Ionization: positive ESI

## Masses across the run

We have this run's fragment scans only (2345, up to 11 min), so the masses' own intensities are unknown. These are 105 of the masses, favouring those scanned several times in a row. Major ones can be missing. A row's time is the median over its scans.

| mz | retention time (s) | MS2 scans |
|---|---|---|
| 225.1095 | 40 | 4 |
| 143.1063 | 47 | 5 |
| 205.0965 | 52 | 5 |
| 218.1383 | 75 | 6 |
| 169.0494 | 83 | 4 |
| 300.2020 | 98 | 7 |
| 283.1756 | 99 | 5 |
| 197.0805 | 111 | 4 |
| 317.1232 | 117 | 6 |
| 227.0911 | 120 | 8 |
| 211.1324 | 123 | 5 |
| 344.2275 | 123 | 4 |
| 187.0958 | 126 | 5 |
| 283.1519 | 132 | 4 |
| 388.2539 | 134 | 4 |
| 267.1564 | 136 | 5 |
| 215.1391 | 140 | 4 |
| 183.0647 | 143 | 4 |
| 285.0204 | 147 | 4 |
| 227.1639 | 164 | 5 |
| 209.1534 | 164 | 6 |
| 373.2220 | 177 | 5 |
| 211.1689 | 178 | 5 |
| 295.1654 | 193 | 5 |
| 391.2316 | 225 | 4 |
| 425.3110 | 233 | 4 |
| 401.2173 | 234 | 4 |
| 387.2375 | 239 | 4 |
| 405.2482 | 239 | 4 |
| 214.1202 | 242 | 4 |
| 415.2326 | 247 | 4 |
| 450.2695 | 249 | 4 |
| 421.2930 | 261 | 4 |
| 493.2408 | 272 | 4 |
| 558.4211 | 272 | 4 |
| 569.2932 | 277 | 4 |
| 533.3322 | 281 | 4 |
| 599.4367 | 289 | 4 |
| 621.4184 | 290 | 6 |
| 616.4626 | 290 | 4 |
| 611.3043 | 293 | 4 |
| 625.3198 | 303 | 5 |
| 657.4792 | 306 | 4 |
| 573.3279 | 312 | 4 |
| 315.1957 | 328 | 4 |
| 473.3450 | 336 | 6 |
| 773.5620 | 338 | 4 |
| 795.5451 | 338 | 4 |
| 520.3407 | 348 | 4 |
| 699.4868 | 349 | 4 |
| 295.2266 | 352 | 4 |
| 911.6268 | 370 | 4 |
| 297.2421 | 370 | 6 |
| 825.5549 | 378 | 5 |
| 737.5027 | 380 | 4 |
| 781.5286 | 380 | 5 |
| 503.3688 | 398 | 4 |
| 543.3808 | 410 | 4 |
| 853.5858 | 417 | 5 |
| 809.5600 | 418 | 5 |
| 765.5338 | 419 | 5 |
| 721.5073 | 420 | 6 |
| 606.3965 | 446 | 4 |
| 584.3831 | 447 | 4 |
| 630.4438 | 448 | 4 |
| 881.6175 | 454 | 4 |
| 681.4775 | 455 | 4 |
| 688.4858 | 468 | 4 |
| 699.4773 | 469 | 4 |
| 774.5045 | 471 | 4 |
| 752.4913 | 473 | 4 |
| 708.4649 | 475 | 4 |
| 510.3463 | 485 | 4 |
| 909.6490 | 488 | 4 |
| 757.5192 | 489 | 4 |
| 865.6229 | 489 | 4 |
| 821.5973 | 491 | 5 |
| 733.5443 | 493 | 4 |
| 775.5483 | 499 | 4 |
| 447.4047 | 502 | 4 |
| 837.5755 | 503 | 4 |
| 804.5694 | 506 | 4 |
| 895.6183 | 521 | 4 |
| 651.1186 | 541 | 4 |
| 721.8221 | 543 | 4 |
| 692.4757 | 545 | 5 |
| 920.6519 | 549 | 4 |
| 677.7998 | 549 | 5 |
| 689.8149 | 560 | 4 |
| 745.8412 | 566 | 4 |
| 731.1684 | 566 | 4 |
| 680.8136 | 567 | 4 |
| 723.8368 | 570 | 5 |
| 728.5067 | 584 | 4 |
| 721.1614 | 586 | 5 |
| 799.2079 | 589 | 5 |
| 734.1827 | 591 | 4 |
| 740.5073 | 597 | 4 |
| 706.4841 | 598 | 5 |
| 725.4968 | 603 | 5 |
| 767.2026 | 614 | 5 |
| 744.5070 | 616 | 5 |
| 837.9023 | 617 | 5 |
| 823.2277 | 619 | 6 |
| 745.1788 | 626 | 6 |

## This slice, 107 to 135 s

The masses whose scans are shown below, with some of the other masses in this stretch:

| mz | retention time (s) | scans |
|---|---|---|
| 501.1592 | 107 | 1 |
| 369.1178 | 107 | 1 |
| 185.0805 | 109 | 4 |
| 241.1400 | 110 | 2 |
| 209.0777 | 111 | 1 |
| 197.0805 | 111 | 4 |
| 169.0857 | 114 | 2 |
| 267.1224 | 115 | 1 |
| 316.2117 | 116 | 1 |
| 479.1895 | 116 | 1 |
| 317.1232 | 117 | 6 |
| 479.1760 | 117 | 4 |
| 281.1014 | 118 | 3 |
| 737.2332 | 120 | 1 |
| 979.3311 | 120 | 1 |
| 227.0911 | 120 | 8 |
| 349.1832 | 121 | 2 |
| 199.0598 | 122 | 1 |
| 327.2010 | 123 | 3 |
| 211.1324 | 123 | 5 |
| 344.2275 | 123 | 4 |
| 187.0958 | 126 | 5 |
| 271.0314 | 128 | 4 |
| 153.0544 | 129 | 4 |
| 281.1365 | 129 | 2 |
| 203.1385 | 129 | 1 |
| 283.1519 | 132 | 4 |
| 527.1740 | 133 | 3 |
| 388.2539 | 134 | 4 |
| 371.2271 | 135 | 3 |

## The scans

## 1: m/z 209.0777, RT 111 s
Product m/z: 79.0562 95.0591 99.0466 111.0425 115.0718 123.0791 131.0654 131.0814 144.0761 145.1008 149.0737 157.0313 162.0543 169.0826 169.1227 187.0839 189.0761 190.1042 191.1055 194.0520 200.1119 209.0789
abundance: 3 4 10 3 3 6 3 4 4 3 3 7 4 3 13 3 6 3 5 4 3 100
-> Tentative composition C9H14NaO4+. A better scan would help confirm this.

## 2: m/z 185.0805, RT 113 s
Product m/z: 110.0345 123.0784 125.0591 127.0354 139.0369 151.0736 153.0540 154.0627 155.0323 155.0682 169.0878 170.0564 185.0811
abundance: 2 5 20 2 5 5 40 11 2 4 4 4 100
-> Likely 3,4,5-Trimethoxyphenol, COc1cc(O)cc(OC)c1OC or a close isomer (C9H12O4, [M+H]+). A better scan would help confirm this.
Ranked candidates for C9H12O4 [M+H]+: 3,4,5-Trimethoxyphenol, COc1cc(O)cc(OC)c1OC (0.21); 2,4,5-trimethoxyphenol, COc1cc(OC)c(OC)cc1O (0.05); 2,3,5-trimethoxyphenol, COc1cc(O)c(OC)c(OC)c1 (0.04); not listed (0.70)
Peak assignments: 185.0811 C9H13O4+ precursor; 170.0564 C8H10O4+•; 154.0627 C8H10O3+•; 153.0540 C8H9O3+ loss of CH4O; 125.0591 C7H9O2+ loss of C2H4O2

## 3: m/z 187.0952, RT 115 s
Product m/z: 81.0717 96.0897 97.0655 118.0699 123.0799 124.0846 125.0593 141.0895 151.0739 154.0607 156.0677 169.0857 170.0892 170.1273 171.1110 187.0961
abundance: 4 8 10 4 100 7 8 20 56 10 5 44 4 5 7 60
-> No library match. Formula: undetermined. Mass differences fit 2 H2O to 151.0739, CH2O2 to 141.0895, CH2O2 + H2O to 123.0799. Low-mass fragments fit 125.0593 C7H9O2+.

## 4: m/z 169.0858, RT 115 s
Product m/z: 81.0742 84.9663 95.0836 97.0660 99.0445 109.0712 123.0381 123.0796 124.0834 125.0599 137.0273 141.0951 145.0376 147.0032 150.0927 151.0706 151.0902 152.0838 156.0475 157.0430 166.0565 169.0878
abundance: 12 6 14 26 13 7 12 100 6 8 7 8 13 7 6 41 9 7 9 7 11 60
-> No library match. Formula: undetermined. Mass differences fit CH2O2 to 123.0796. Low-mass fragments fit 125.0599 C7H9O2+, 99.0445 C5H7O2+.

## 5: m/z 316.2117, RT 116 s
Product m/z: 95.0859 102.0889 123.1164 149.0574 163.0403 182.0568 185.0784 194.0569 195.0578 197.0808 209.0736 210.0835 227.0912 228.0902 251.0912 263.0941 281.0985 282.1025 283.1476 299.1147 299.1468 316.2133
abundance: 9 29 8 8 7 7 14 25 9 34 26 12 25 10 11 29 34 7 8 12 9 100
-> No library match. Formula: undetermined. Low-mass fragments fit 123.1164 C9H15+, 95.0859 C7H11+.

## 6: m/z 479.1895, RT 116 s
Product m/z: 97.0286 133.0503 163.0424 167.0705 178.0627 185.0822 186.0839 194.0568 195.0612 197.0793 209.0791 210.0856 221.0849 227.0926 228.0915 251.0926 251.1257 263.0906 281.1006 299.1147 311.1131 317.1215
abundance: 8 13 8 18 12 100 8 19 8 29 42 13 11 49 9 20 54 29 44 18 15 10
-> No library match. Formula: undetermined. Low-mass fragments fit 167.0705 C9H11O3+, 97.0286 C5H5O2+.

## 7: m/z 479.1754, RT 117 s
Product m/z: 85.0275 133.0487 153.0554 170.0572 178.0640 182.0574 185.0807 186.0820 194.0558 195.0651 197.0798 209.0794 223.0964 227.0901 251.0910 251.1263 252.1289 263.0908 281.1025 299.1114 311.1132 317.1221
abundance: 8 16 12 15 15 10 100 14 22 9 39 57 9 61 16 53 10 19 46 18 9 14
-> [M+H]+ of C20H30O13. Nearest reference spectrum Kelampayoside A, COc1cc(OC2OC(COC3OCC(O)(CO)C3O)C(O)C(O)C2O)cc(OC)c1OC; the fit is partial, so an isomer is as likely. Could also be 2-[(3,4,5-trihydroxyoxan-2-yl)oxymethyl]-6-(3,4,5-trimethoxyphenoxy)oxane-3,4,5-triol (COc1cc(OC2OC(COC3OCC(O)C(O)C3O)C(O)C(O)C2O)cc(OC)c1OC).
Peak assignments: 311.1132 C15H19O7+; 299.1114 C14H19O7+; 281.1025 C14H17O6+; 263.0908 C14H15O5+; 251.0910 C13H15O5+; 227.0901 C11H15O5+; 223.0964 C12H15O4+; 209.0794 C11H13O4+; 197.0798 C10H13O4+; 195.0651 C10H11O4+; 185.0807 C9H13O4+; 170.0572 C8H10O4+•; 133.0487 C5H9O4+; 85.0275 C4H5O2+

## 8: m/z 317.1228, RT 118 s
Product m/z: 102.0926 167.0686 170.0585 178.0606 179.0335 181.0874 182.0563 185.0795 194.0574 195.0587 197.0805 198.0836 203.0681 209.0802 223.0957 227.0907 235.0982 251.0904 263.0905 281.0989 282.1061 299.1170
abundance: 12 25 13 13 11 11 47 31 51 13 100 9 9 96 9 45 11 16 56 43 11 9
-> Composition C14H21O8+; not identified further. May be an in-source fragment.
Peak assignments: 263.0905 C14H15O5+ loss of 3 H2O; 251.0904 C13H15O5+; 227.0907 C11H15O5+ loss of C3H6O3; 223.0957 C12H15O4+ loss of C2H6O4; 209.0802 C11H13O4+; 197.0805 C10H13O4+; 194.0574 C10H10O4+•; 185.0795 C9H13O4+; 182.0563 C9H10O4+•

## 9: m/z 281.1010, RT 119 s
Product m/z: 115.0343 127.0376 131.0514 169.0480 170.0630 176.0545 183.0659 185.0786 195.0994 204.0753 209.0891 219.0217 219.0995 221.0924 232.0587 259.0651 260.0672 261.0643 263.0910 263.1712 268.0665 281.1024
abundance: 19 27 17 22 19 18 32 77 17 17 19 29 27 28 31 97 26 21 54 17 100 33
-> Tentative composition C14H17O6+. A better scan would help confirm this. Some main peaks are unassigned, so the spectrum may be mixed.

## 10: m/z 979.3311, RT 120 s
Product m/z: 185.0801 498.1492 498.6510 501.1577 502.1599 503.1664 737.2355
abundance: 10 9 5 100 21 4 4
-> Composition C40H60NaO26+; not identified further.
Peak assignments: 737.2355 C27H45O23+; 185.0801 C9H13O4+

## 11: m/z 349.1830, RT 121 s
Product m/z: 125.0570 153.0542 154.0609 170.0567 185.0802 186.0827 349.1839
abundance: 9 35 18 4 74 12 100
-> [M+Na]+ of C14H30O8; best candidate, uncertain: heptaethylene glycol, OCCOCCOCCOCCOCCOCCOCCO. This ion alone may not settle the call.
Peak assignments: 349.1839 C14H30NaO8+ precursor; 185.0802 C9H13O4+; 153.0542 C8H9O3+; 125.0570 C5H10NaO2+

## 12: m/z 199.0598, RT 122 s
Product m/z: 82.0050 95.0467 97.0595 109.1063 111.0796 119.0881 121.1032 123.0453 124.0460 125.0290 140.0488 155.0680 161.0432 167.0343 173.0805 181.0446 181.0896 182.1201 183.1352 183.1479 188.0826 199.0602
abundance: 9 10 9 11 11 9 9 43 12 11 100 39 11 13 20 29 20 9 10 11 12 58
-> Composition C9H11O5+; not identified further. Some main peaks are unassigned, so the spectrum may be mixed.

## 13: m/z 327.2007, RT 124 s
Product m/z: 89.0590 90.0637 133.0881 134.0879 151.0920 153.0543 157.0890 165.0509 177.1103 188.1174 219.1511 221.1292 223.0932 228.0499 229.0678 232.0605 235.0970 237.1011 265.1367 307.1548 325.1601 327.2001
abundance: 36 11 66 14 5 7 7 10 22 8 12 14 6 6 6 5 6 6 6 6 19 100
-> Elutes with scan 11, and the two masses fit one molecule, C14H30O8, as [M+Na]+ there and [M+H]+ here. The ion is then C14H31O8+.

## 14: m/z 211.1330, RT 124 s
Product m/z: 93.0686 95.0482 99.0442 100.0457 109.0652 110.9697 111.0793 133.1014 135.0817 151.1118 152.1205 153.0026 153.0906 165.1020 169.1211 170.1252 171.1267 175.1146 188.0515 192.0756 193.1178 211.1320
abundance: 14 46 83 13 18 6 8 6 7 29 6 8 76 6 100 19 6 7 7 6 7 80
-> C12H19O3+; most likely C12H18O3 as [M+H]+. No structure assigned.
Peak assignments: 211.1320 C12H19O3+ precursor; 169.1211 C10H17O2+ loss of C2H2O; 153.0906 C9H13O2+ loss of C3H6O; 151.1118 C10H15O+ loss of C2H4O2; 133.1014 C10H13+ loss of C2H6O3; 111.0793 C7H11O+; 109.0652 C7H9O+; 99.0442 C5H7O2+; 95.0482 C6H7O+

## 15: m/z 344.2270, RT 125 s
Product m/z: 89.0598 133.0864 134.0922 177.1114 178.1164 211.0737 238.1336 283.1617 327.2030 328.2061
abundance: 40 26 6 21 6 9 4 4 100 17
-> Elutes with scan 11, and together they fit one molecule, C14H30O8, as [M+Na]+ there and [M+NH4]+ here. The ion is then C14H34NO8+.

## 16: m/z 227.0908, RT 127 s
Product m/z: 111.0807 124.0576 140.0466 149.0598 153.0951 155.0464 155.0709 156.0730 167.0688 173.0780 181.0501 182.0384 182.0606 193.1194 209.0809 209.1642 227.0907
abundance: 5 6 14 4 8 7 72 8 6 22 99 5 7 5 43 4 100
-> C11H15O5+; most likely C11H14O5 as [M+H]+. No structure assigned.

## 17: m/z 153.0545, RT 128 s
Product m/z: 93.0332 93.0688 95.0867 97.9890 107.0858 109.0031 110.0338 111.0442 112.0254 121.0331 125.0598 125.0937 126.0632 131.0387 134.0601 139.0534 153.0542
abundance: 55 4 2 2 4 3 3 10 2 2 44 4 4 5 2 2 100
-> [M+H]+ of C8H8O3; best candidate, uncertain: Vanillin, COc1cc(C=O)ccc1O. A better scan would help confirm this.
Ranked candidates for C8H8O3 [M+H]+: Vanillin, COc1cc(C=O)ccc1O (0.60); 3-methylperoxybenzaldehyde, COOc1cccc(C=O)c1 (0.03); not listed (0.37)
Peak assignments: 153.0542 C8H9O3+ precursor; 125.0598 C7H9O2+ loss of CO; 111.0442 C6H7O2+ loss of C2H2O; 93.0332 C6H5O+ loss of C2H4O2

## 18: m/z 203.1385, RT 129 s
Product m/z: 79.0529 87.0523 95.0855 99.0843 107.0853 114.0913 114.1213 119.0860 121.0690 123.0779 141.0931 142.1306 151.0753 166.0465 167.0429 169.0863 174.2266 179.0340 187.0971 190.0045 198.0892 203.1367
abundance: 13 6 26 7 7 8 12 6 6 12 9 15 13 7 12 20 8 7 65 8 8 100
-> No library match. Formula: undetermined. Low-mass fragments fit 114.0913 C6H12NO+, 107.0853 C8H11+, 95.0855 C7H11+.

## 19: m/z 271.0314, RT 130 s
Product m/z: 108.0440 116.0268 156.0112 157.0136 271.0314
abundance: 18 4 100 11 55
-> Putatively sulfamethizole (C9H10N4O2S2, [M+H]+): Cc1nnc(NS(=O)(=O)c2ccc(N)cc2)s1 Isomers are not excluded.
Peak assignments: 271.0314 C9H11N4O2S2+ precursor; 156.0112 C6H6NO2S+ (*S(=O)(=O)c1ccc(N)cc1); 116.0268 C3H6N3S+; 108.0440 C6H6NO+

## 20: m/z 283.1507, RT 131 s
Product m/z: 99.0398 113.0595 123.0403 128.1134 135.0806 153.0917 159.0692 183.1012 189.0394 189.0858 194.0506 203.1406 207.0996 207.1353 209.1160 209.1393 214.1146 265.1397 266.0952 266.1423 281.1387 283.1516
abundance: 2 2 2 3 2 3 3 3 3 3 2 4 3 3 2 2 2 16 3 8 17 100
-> Tentative composition C13H24NaO5+. A better scan would help confirm this.

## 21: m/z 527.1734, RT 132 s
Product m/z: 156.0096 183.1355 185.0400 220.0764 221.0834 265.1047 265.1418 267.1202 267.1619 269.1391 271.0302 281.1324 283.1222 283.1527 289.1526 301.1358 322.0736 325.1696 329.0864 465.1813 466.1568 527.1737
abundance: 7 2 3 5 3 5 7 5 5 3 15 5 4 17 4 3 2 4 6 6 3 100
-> Tentative composition C22H32NaO13+. A better scan would help confirm this.

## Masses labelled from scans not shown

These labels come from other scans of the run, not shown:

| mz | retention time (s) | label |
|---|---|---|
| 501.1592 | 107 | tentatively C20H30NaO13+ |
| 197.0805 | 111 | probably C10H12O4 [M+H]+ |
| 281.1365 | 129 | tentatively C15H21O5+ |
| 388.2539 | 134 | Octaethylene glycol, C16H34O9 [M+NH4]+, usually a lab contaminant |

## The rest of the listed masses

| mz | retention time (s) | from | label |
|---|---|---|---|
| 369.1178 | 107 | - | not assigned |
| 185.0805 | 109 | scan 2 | likely 3,4,5-Trimethoxyphenol or an isomer, C9H12O4 [M+H]+ |
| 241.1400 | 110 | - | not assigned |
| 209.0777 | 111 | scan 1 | tentatively C9H14NaO4+ |
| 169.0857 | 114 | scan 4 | not assigned |
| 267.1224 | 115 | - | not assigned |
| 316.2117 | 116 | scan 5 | not assigned |
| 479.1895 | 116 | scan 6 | not assigned |
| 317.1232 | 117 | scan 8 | C14H21O8+ |
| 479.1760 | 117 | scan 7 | tentatively Kelampayoside A or an isomer, C20H30O13 [M+H]+ |
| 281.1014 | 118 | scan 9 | tentatively C14H17O6+ (the spectrum may be mixed) |
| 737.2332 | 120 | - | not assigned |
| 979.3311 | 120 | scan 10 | C40H60NaO26+ |
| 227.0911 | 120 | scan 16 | probably C11H14O5 [M+H]+ |
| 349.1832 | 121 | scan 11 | tentatively heptaethylene glycol, C14H30O8 [M+Na]+, usually a lab contaminant |
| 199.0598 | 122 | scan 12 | probably C9H11O5+ (the spectrum may be mixed) |
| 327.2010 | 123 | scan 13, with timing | probably [M+H]+ of the molecule that gives 349.1832 (tentatively heptaethylene glycol), usually a lab contaminant |
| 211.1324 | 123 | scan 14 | probably C12H18O3 [M+H]+ |
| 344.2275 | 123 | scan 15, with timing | probably [M+NH4]+ of the molecule that gives 349.1832 (tentatively heptaethylene glycol), usually a lab contaminant |
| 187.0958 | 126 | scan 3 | not assigned |
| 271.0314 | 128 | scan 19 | putatively sulfamethizole, C9H10N4O2S2 [M+H]+, often an added standard |
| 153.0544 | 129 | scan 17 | tentatively Vanillin, C8H8O3 [M+H]+ |
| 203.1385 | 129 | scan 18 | not assigned |
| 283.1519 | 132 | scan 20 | tentatively C13H24NaO5+ |
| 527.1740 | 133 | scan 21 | tentatively C22H32NaO13+ |
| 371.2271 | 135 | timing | probably [M+H]+ of the molecule that gives 388.2539 (Octaethylene glycol), usually a lab contaminant |

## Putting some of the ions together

- At 121 s, 3 masses probably come from one molecule, tentatively heptaethylene glycol (C14H30O8), usually a lab contaminant: 349.1832 [M+Na]+, 327.2010 [M+H]+ and 344.2275 [M+NH4]+.
- At 134 s, 2 masses probably come from one molecule, Octaethylene glycol (C16H34O9), usually a lab contaminant: 388.2539 [M+NH4]+ and 371.2271 [M+H]+.